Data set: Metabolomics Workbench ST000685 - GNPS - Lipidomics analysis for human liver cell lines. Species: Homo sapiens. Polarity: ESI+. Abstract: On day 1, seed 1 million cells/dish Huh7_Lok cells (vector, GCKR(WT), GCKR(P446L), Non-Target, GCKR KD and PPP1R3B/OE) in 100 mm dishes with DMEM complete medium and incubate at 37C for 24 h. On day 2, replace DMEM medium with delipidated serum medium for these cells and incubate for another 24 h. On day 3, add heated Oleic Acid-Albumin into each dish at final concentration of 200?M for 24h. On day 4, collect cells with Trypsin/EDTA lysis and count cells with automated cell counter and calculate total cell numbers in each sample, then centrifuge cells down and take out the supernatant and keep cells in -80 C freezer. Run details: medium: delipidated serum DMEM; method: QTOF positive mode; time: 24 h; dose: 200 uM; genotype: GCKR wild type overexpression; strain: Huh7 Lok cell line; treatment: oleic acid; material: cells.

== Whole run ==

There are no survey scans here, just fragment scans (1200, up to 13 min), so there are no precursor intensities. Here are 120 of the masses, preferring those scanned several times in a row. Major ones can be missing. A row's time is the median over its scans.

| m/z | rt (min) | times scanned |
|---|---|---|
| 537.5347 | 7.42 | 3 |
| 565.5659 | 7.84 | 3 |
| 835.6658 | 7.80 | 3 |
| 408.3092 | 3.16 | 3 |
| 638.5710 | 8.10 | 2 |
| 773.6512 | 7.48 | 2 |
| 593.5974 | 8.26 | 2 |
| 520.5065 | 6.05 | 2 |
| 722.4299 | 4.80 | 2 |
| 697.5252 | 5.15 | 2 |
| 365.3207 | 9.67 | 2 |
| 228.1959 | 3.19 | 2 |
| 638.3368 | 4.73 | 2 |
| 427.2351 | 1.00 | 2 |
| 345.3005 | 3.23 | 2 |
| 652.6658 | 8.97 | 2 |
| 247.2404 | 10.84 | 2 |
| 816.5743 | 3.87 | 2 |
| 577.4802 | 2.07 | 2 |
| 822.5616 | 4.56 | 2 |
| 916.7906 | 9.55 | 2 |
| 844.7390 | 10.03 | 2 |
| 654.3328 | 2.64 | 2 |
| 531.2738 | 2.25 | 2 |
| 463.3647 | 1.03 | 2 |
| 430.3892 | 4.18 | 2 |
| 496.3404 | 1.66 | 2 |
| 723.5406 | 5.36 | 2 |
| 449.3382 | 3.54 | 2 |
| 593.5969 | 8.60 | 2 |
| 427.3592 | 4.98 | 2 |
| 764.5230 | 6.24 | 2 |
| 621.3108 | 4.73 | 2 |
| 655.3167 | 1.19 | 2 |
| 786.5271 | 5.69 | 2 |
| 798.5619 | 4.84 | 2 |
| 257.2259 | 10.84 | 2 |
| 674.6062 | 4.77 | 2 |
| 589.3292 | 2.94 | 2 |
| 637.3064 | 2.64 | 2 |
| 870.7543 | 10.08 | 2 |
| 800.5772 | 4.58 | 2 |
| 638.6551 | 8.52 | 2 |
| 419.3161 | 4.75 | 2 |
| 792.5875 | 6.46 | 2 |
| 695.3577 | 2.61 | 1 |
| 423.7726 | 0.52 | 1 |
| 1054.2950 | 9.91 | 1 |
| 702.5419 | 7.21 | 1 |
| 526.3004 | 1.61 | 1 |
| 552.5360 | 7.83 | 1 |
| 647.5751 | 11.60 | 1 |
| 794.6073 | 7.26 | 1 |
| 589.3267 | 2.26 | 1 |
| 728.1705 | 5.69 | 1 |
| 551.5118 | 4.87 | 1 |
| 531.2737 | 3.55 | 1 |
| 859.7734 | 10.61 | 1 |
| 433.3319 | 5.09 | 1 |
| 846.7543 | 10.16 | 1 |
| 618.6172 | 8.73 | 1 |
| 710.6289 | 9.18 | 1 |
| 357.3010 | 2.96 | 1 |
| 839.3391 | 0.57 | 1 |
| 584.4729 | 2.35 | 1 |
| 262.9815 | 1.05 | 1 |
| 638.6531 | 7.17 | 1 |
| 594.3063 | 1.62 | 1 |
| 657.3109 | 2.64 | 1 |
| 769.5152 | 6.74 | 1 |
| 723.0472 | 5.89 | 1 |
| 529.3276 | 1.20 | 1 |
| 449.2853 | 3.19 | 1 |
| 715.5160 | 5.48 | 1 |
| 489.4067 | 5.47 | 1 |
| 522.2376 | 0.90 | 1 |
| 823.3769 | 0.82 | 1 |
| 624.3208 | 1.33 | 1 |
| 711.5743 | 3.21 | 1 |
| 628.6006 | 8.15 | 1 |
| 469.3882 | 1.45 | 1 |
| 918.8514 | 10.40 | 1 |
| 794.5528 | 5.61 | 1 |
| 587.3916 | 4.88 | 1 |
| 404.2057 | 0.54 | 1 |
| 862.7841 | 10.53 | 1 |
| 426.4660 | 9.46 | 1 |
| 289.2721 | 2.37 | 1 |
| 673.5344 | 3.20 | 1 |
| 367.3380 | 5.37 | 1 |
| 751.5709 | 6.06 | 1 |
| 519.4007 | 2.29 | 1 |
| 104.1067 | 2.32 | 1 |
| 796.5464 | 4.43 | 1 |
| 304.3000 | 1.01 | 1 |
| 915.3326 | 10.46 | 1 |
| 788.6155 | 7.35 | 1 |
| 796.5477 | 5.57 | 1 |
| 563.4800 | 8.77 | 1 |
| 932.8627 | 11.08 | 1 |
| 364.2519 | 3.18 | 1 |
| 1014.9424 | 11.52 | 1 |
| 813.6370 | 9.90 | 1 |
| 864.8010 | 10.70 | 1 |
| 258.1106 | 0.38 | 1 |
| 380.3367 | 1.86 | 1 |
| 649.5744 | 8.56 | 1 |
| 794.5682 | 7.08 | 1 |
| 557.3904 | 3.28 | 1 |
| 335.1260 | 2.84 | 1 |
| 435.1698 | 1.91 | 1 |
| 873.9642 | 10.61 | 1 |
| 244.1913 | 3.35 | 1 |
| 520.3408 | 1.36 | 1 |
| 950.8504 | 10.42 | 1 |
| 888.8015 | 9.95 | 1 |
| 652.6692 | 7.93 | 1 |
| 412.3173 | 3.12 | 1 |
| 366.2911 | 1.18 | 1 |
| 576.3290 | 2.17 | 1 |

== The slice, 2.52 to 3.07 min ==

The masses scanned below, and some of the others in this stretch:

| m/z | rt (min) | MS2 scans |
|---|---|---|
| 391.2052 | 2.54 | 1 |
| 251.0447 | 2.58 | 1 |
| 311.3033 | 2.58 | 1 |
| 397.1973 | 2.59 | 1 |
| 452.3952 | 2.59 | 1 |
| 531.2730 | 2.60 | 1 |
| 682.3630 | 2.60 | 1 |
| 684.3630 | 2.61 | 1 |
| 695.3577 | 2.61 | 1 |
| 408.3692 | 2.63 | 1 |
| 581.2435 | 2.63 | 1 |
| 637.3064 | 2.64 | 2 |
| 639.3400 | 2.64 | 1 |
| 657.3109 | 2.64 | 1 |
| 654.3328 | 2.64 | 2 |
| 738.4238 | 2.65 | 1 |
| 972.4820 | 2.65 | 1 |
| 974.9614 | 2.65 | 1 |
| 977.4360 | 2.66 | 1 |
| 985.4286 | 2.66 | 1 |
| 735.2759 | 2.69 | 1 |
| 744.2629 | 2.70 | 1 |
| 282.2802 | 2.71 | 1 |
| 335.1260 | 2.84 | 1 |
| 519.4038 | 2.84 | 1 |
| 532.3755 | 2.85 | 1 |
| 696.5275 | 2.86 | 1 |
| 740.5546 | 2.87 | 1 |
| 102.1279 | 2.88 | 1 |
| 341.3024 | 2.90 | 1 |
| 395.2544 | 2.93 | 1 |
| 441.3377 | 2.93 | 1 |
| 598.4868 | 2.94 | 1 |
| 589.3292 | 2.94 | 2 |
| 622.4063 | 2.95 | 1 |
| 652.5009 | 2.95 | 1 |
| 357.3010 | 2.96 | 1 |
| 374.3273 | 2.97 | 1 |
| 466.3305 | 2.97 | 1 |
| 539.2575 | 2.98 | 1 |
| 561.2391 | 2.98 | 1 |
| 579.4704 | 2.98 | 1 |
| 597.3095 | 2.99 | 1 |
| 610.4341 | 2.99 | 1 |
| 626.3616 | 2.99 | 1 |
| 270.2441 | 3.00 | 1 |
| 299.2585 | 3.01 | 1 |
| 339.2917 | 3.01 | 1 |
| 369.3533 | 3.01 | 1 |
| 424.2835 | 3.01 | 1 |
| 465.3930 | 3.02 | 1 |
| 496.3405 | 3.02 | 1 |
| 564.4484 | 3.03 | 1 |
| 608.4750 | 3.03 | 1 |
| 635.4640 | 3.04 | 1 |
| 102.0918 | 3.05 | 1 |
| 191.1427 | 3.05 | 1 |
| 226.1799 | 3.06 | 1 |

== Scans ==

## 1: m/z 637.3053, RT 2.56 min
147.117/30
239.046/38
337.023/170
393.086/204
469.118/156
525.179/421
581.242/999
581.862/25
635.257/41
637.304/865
Ion formula probably C33H51O8P2+. Another ion of the same compound would help confirm this. Estimated probability 0.76.
Peak assignments:
- 637.304: precursor
- 581.242: C29H43O8P2+
- 525.179: C25H35O8P2+
- 469.118: C21H27O8P2+
- 393.086: C15H23O8P2+

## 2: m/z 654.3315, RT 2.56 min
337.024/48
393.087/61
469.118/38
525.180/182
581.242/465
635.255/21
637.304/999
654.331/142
[M+NH4]+ of C33H50O8P2; best candidate, uncertain: CC(C)(C)c1ccc(OP2(=O)OCC3(CO2)COP(=O)(Oc2ccc(C(C)(C)C)cc2C(C)(C)C)OC3)c(C(C)(C)C)c1. Estimated probability 0.63.
Chance of each structure for C33H50O8P2 [M+NH4]+:
- CC(C)(C)c1ccc(OP2(=O)OCC3(CO2)COP(=O)(Oc2ccc(C(C)(C)C)cc2C(C)(C)C)OC3)c(C(C)(C)C)c1, p=0.63
- not listed, p=0.37
Peak assignments:
- 654.331: precursor
- 637.304: C33H51O8P2+
- 581.242: C29H43O8P2+
- 525.180: C25H35O8P2+
- 393.087: C15H23O8P2+

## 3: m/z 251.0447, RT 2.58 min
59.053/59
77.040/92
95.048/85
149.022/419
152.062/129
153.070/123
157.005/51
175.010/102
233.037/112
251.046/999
No confident formula. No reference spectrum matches.

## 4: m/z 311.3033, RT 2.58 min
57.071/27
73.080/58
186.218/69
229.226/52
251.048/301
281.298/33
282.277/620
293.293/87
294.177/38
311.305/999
Ion formula probably C19H39N2O+. A better scan would help confirm this. Estimated probability 0.65.
Peak assignments:
- 311.305: precursor
- 293.293: C19H37N2+
- 282.277: C18H36NO+
- 229.226: C13H29N2O+

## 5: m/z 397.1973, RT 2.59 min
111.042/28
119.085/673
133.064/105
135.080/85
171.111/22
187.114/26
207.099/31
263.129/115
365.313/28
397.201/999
Fragments with one fitting formula: 135.080 C9H11O+, 119.085 C9H11+. No confident formula. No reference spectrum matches.

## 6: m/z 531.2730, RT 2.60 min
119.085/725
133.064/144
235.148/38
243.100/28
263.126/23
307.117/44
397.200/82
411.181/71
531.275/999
Ranked ion formulas (unconfirmed): C33H39O6+ 0.61. Under C33H39O6+: peaks explained: 411.181 C24H27O6+, 397.200 C24H29O5+, 307.117 C16H19O6+, 235.148 C18H19+, 133.064 C9H9O+, 119.085 C9H11+. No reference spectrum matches.

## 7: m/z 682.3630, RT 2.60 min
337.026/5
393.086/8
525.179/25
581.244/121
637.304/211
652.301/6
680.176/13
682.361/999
Mass differences fit C2H7N to 637.304. Ranked ion formulas (unconfirmed): C31H56NO15+ 0.35. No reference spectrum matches.

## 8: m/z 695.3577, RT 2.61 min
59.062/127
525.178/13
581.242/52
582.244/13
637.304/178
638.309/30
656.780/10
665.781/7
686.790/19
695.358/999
Ion formula probably C35H57N2O8P2+. Another ion of the same compound would help confirm this. Estimated probability 0.74.
Peak assignments:
- 695.358: precursor
- 637.304: C33H51O8P2+
- 581.242: C29H43O8P2+
- 525.178: C25H35O8P2+

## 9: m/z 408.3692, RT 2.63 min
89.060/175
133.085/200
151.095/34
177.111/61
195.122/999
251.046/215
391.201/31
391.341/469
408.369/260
[M+NH4]+ of C22H46O5; a weak lead is 2-[2-[2-(2-tetradecoxyethoxy)ethoxy]ethoxy]ethanol, CCCCCCCCCCCCCCOCCOCCOCCOCCO or something close to it. Estimated probability 0.50. Class: Organooxygen compounds.
Peak assignments:
- 408.369: precursor
- 391.341: C22H47O5+
- 195.122: C8H19O5+

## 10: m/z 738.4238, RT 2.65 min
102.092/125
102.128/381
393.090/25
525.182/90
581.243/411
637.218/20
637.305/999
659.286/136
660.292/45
Fragments with one fitting formula: 102.128 C6H16N+, 102.092 C5H12NO+. Ranked ion formulas (unconfirmed): C35H64NO15+ 0.18. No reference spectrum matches.

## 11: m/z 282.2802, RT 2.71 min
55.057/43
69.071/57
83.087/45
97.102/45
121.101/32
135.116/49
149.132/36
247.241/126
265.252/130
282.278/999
Likely formula C18H35NO ([M+H]+, ion C18H36NO+). Estimated probability 0.90. Class: Fatty Acyls.
Peak assignments:
- 282.278: precursor
- 265.252: C18H33O+
- 247.241: C18H31+
- 149.132: C11H17+
- 135.116: C10H15+
- 121.101: C9H13+
- 97.102: C7H13+

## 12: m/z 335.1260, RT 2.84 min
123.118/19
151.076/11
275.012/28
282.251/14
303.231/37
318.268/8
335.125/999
Composition C19H20NaO4+; not identified further. Another ion of the same compound would help confirm this.

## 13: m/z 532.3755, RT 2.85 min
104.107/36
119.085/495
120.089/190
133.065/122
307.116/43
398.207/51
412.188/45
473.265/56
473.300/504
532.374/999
Ion formula probably C26H56NNaO6P+. A better scan would help confirm this. Estimated probability 0.63.
Peak assignments:
- 532.374: precursor
- 473.300: C23H47NaO6P+
- 133.065: C9H9O+
- 119.085: C9H11+
- 104.107: C5H14NO+

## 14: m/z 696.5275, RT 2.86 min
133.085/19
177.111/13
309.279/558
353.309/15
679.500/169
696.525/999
[M+NH4]+ of C36H70O11; a weak lead is CCCCCCCCC=CCCCCCCCC(=O)OCCOCCOCCOCCOCCOCCOCCOCCOCCO or something close to it. Estimated probability 0.59. Class: Fatty Acyls.
Peak assignments:
- 696.525: precursor
- 679.500: C36H71O11+
- 309.279: C20H37O2+

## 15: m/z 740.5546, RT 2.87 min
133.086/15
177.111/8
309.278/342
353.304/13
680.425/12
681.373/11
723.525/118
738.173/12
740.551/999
Likely formula C38H74O12 ([M+NH4]+, ion C38H78NO12+). Estimated probability 0.97.
Chance of each structure for C38H74O12 [M+NH4]+:
- CCCCCCCCC=CCCCCCCCC(=O)OCCOCCOCCOCCOCCOCCOCCOCCOCCOCCO (in silico), p=0.19
- not listed, p=0.81
Peak assignments:
- 740.551: precursor
- 723.525: C38H75O12+
- 309.278: C20H37O2+
- 133.086: C6H13O3+

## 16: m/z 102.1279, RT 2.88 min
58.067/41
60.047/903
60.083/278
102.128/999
Ion formula probably C6H16N+.

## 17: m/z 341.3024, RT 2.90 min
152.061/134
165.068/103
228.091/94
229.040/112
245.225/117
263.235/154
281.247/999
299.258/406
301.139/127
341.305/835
Likely formula C21H40O3 ([M+H]+, ion C21H41O3+). Estimated probability 0.72.
Peak assignments:
- 341.305: precursor
- 299.258: C18H35O3+
- 281.247: C18H33O2+
- 263.235: C18H31O+
- 245.225: C18H29+

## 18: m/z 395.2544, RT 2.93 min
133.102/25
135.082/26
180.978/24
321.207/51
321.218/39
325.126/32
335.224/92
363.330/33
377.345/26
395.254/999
Ion formula probably C21H40KO4+. Another ion of the same compound would help confirm this.

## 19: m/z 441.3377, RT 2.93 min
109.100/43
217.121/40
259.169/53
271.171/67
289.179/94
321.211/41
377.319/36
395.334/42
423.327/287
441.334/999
Ion formula probably C29H45O3+. Estimated probability 0.85.
Peak assignments:
- 441.334: precursor
- 423.327: C29H43O2+
- 377.319: C28H41+
- 289.179: C18H25O3+
- 259.169: C17H23O2+
- 217.121: C14H17O2+
- 109.100: C8H13+

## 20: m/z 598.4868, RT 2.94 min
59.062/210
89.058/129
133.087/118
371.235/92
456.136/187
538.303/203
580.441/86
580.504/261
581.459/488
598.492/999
Composition C31H68NO9+; not identified further. A better scan would help confirm this.

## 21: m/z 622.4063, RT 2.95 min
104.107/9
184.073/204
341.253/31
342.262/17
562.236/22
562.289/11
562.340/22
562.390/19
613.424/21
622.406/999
Tentatively the lipid PC 23:1;O (C31H60NO9P, [M+H]+). Estimated probability 0.52.
Peak assignments:
- 622.406: precursor
- 342.262: C19H36NO4+
- 184.073: C5H15NO4P+
- 104.107: C5H14NO+

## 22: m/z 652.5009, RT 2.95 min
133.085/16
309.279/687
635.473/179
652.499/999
Likely formula C34H66O10 ([M+NH4]+, ion C34H70NO10+). Estimated probability 0.99.
Chance of each structure for C34H66O10 [M+NH4]+:
- CCCCCCCCC=CCCCCCCCC(=O)OCCOCCOCCOCCOCCOCCOCCOCCO, p=0.46
- not listed, p=0.54
Peak assignments:
- 652.499: precursor
- 635.473: C34H67O10+
- 309.279: C20H37O2+

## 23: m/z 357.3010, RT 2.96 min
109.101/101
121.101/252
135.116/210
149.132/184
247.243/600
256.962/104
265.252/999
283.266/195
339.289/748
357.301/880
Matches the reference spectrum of MG 18:1: C21H40O4, ion [M+H]+. Double-bond position and branching are not determined. (monoacylglycerol).
Peak assignments:
- 357.301: precursor
- 339.289: C21H39O3+
- 265.252: C18H33O+
- 247.243: C18H31+
- 149.132: C11H17+
- 135.116: C10H15+
- 121.101: C9H13+
- 109.101: C8H13+

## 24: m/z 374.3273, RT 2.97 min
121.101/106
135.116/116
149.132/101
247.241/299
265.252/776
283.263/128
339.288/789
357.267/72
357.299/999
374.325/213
Appears at about the same time as scan 23, and the two masses fit one molecule, C21H40O4, as [M+H]+ there and [M+NH4]+ here. Lipid MG 18:1 (C21H40O4, [M+NH4]+); chains and positions are not fixed. Estimated probability 0.90.
Peak assignments:
- 374.325: precursor
- 357.299: C21H41O4+
- 339.288: C21H39O3+
- 283.263: C18H35O2+
- 265.252: C18H33O+
- 247.241: C18H31+
- 149.132: C11H17+
- 135.116: C10H15+
- 121.101: C9H13+

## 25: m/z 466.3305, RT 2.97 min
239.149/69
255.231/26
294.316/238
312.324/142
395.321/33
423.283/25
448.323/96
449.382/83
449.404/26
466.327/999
Ion formula probably C23H49NO6P+. Another ion of the same compound would help confirm this. Estimated probability 0.59.
Peak assignments:
- 466.327: precursor
- 312.324: C20H42NO+
- 294.316: C20H40N+
- 255.231: C16H31O2+

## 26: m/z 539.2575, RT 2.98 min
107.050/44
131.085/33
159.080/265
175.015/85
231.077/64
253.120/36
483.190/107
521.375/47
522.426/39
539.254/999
Fragments with one fitting formula: 131.085 C10H11+. No confident formula. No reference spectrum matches.

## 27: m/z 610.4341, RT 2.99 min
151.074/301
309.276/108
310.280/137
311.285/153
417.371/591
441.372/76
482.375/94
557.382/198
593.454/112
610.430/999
Likely formula C34H56O8 ([M+NH4]+, ion C34H60NO8+). Estimated probability 0.96. Class: Prenol lipids.
Chance of each structure for C34H56O8 [M+NH4]+:
- Cc1c(OC2OC(C(=O)O)C(O)C(O)C2O)cc2c(c1C)OC(C)(CCCC(C)CCCC(C)CCCC(C)C)CC2 (in silico), p=0.19
- not listed, p=0.81
Peak assignments:
- 610.430: precursor
- 557.382: C34H53O6+
- 482.375: C32H50O3+•
- 441.372: C30H49O2+
- 417.371: C28H49O2+
- 309.276: C20H37O2+
- 151.074: C9H11O2+

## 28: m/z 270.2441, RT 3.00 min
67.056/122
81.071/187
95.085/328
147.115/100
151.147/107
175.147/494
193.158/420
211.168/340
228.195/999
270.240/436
Composition C16H32NO2+; not identified further. Estimated probability 0.98.
Peak assignments:
- 270.240: precursor
- 228.195: C13H26NO2+
- 211.168: C13H23O2+
- 193.158: C13H21O+
- 175.147: C13H19+
- 95.085: C7H11+

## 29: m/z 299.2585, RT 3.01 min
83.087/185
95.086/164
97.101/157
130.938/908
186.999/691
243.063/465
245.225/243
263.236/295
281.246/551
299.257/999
Ion formula probably C18H35O3+. The call may need more than this one scan.

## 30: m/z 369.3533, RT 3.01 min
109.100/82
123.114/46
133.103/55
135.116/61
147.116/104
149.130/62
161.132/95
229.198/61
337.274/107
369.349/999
Composition C27H45+; not identified further. A better scan would help confirm this.

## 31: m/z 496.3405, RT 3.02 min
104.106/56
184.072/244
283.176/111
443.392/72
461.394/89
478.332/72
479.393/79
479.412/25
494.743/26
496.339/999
LPC 16:0, C24H50NO7P, [M+H]+; lysophosphatidylcholine by its class-specific fragments.
Peak assignments:
- 496.339: precursor
- 184.072: C5H15NO4P+
- 104.106: C5H14NO+

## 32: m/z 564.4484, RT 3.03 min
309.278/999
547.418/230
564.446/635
Ion formula probably C30H62NO8+. Estimated probability 0.75.
Peak assignments:
- 564.446: precursor
- 547.418: C30H59O8+
- 309.278: C20H37O2+

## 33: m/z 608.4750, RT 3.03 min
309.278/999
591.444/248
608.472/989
Likely formula C32H62O9 ([M+NH4]+, ion C32H66NO9+). Estimated probability 1.00. Class: Fatty Acyls.
Chance of each structure for C32H62O9 [M+NH4]+:
- CCCCCCCCC=CCCCCCCCC(=O)OCCOCCOCCOCCOCCOCCOCCO (in silico), p=0.16
- not listed, p=0.84
Peak assignments:
- 608.472: precursor
- 591.444: C32H63O9+
- 309.278: C20H37O2+

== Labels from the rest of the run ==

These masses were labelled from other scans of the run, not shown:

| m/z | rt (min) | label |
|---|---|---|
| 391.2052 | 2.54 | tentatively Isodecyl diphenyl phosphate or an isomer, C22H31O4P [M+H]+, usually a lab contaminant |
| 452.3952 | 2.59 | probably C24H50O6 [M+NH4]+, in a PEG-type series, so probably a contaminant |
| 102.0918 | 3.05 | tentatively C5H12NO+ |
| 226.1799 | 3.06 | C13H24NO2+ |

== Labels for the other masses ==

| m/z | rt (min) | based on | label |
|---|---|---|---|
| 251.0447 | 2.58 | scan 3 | unknown |
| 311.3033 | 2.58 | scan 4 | tentatively C19H39N2O+ |
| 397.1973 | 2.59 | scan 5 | unknown |
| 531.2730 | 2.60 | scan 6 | unknown |
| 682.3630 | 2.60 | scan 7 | unknown |
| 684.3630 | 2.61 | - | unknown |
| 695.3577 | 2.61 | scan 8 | tentatively C35H57N2O8P2+ |
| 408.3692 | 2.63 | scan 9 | tentatively 2-[2-[2-(2-tetradecoxyethoxy)ethoxy]ethoxy]ethanol or an isomer, C22H46O5 [M+NH4]+, usually a lab contaminant |
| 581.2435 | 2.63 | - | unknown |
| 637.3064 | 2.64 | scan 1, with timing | probably [M+H]+ of the molecule that gives 654.3328 (C33H50O8P2), usually a lab contaminant |
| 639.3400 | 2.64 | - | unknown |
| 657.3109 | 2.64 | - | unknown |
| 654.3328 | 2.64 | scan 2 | tentatively CC(C)(C)c1ccc(OP2(=O)OCC3(CO2)COP(=O)(Oc2ccc(C(C)(C)C)cc2C(C)(C)C)OC3)c(C(C)(C)C)c1, C33H50O8P2 [M+NH4]+, usually a lab contaminant |
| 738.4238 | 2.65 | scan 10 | unknown |
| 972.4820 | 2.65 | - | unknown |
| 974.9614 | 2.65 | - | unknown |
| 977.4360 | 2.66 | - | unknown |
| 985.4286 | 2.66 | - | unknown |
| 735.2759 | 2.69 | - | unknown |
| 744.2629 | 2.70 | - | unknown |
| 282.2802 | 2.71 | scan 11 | probably C18H35NO [M+H]+ |
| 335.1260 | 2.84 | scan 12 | probably C19H20NaO4+ |
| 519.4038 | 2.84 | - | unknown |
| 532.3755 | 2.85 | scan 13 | tentatively C26H56NNaO6P+ |
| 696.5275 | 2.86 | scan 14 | tentatively CCCCCCCCC=CCCCCCCCC(=O)OCCOCCOCCOCCOCCOCCOCCOCCOCCO or an isomer, C36H70O11 [M+NH4]+, usually a lab contaminant |
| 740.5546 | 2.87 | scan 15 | probably C38H74O12 [M+NH4]+, in a PEG-type series, so probably a contaminant |
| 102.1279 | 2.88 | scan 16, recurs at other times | tentatively C6H16N+ (perhaps background, or a peak's tail) |
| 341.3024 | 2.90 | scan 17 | probably C21H40O3 [M+H]+ |
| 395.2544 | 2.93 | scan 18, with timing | probably [M+K]+ of the molecule that gives 357.3010 (putatively MG 18:1) |
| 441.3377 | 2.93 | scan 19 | tentatively C29H45O3+ |
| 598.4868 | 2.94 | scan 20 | probably C31H68NO9+ |
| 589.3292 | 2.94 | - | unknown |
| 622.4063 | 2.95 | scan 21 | tentatively PC 23:1;O, C31H60NO9P [M+H]+ |
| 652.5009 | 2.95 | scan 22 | probably C34H66O10 [M+NH4]+, in a PEG-type series, so probably a contaminant |
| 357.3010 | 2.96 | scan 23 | putatively MG 18:1, C21H40O4 [M+H]+ |
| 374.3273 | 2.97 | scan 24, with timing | probably [M+NH4]+ of the molecule that gives 357.3010 (putatively MG 18:1) |
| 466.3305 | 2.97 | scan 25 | tentatively C23H49NO6P+ |
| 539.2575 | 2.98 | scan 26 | unknown |
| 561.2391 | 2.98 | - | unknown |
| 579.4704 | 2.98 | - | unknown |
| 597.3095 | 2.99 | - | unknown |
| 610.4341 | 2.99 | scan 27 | probably C34H56O8 [M+NH4]+ |
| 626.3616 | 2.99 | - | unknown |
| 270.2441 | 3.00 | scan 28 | C16H32NO2+ |
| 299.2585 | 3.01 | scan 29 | tentatively C18H35O3+ |
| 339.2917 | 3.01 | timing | probably [M+H-H2O]+ of the molecule that gives 357.3010 (putatively MG 18:1) |
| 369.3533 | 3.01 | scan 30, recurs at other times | probably C27H45+ (perhaps background, or a peak's tail) |
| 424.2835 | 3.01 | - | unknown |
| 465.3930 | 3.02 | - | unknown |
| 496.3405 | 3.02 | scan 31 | LPC 16:0, C24H50NO7P [M+H]+ |
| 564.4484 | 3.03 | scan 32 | tentatively C30H62NO8+, in a PEG-type series, so probably a contaminant |
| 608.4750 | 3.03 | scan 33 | probably C32H62O9 [M+NH4]+, in a PEG-type series, so probably a contaminant |
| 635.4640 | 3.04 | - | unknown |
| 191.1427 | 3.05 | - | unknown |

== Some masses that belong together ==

- At 2.64 min, 2 masses probably come from one molecule, tentatively CC(C)(C)c1ccc(OP2(=O)OCC3(CO2)COP(=O)(Oc2ccc(C(C)(C)C)cc2C(C)(C)C)OC3)c(C(C)(C)C)c1 (C33H50O8P2), usually a lab contaminant: 654.3328 [M+NH4]+ and 637.3064 [M+H]+.
- At 2.96 min, 4 masses probably come from one molecule, putatively MG 18:1 (C21H40O4): 357.3010 [M+H]+, 374.3273 [M+NH4]+, 395.2544 [M+K]+ and 339.2917 [M+H-H2O]+.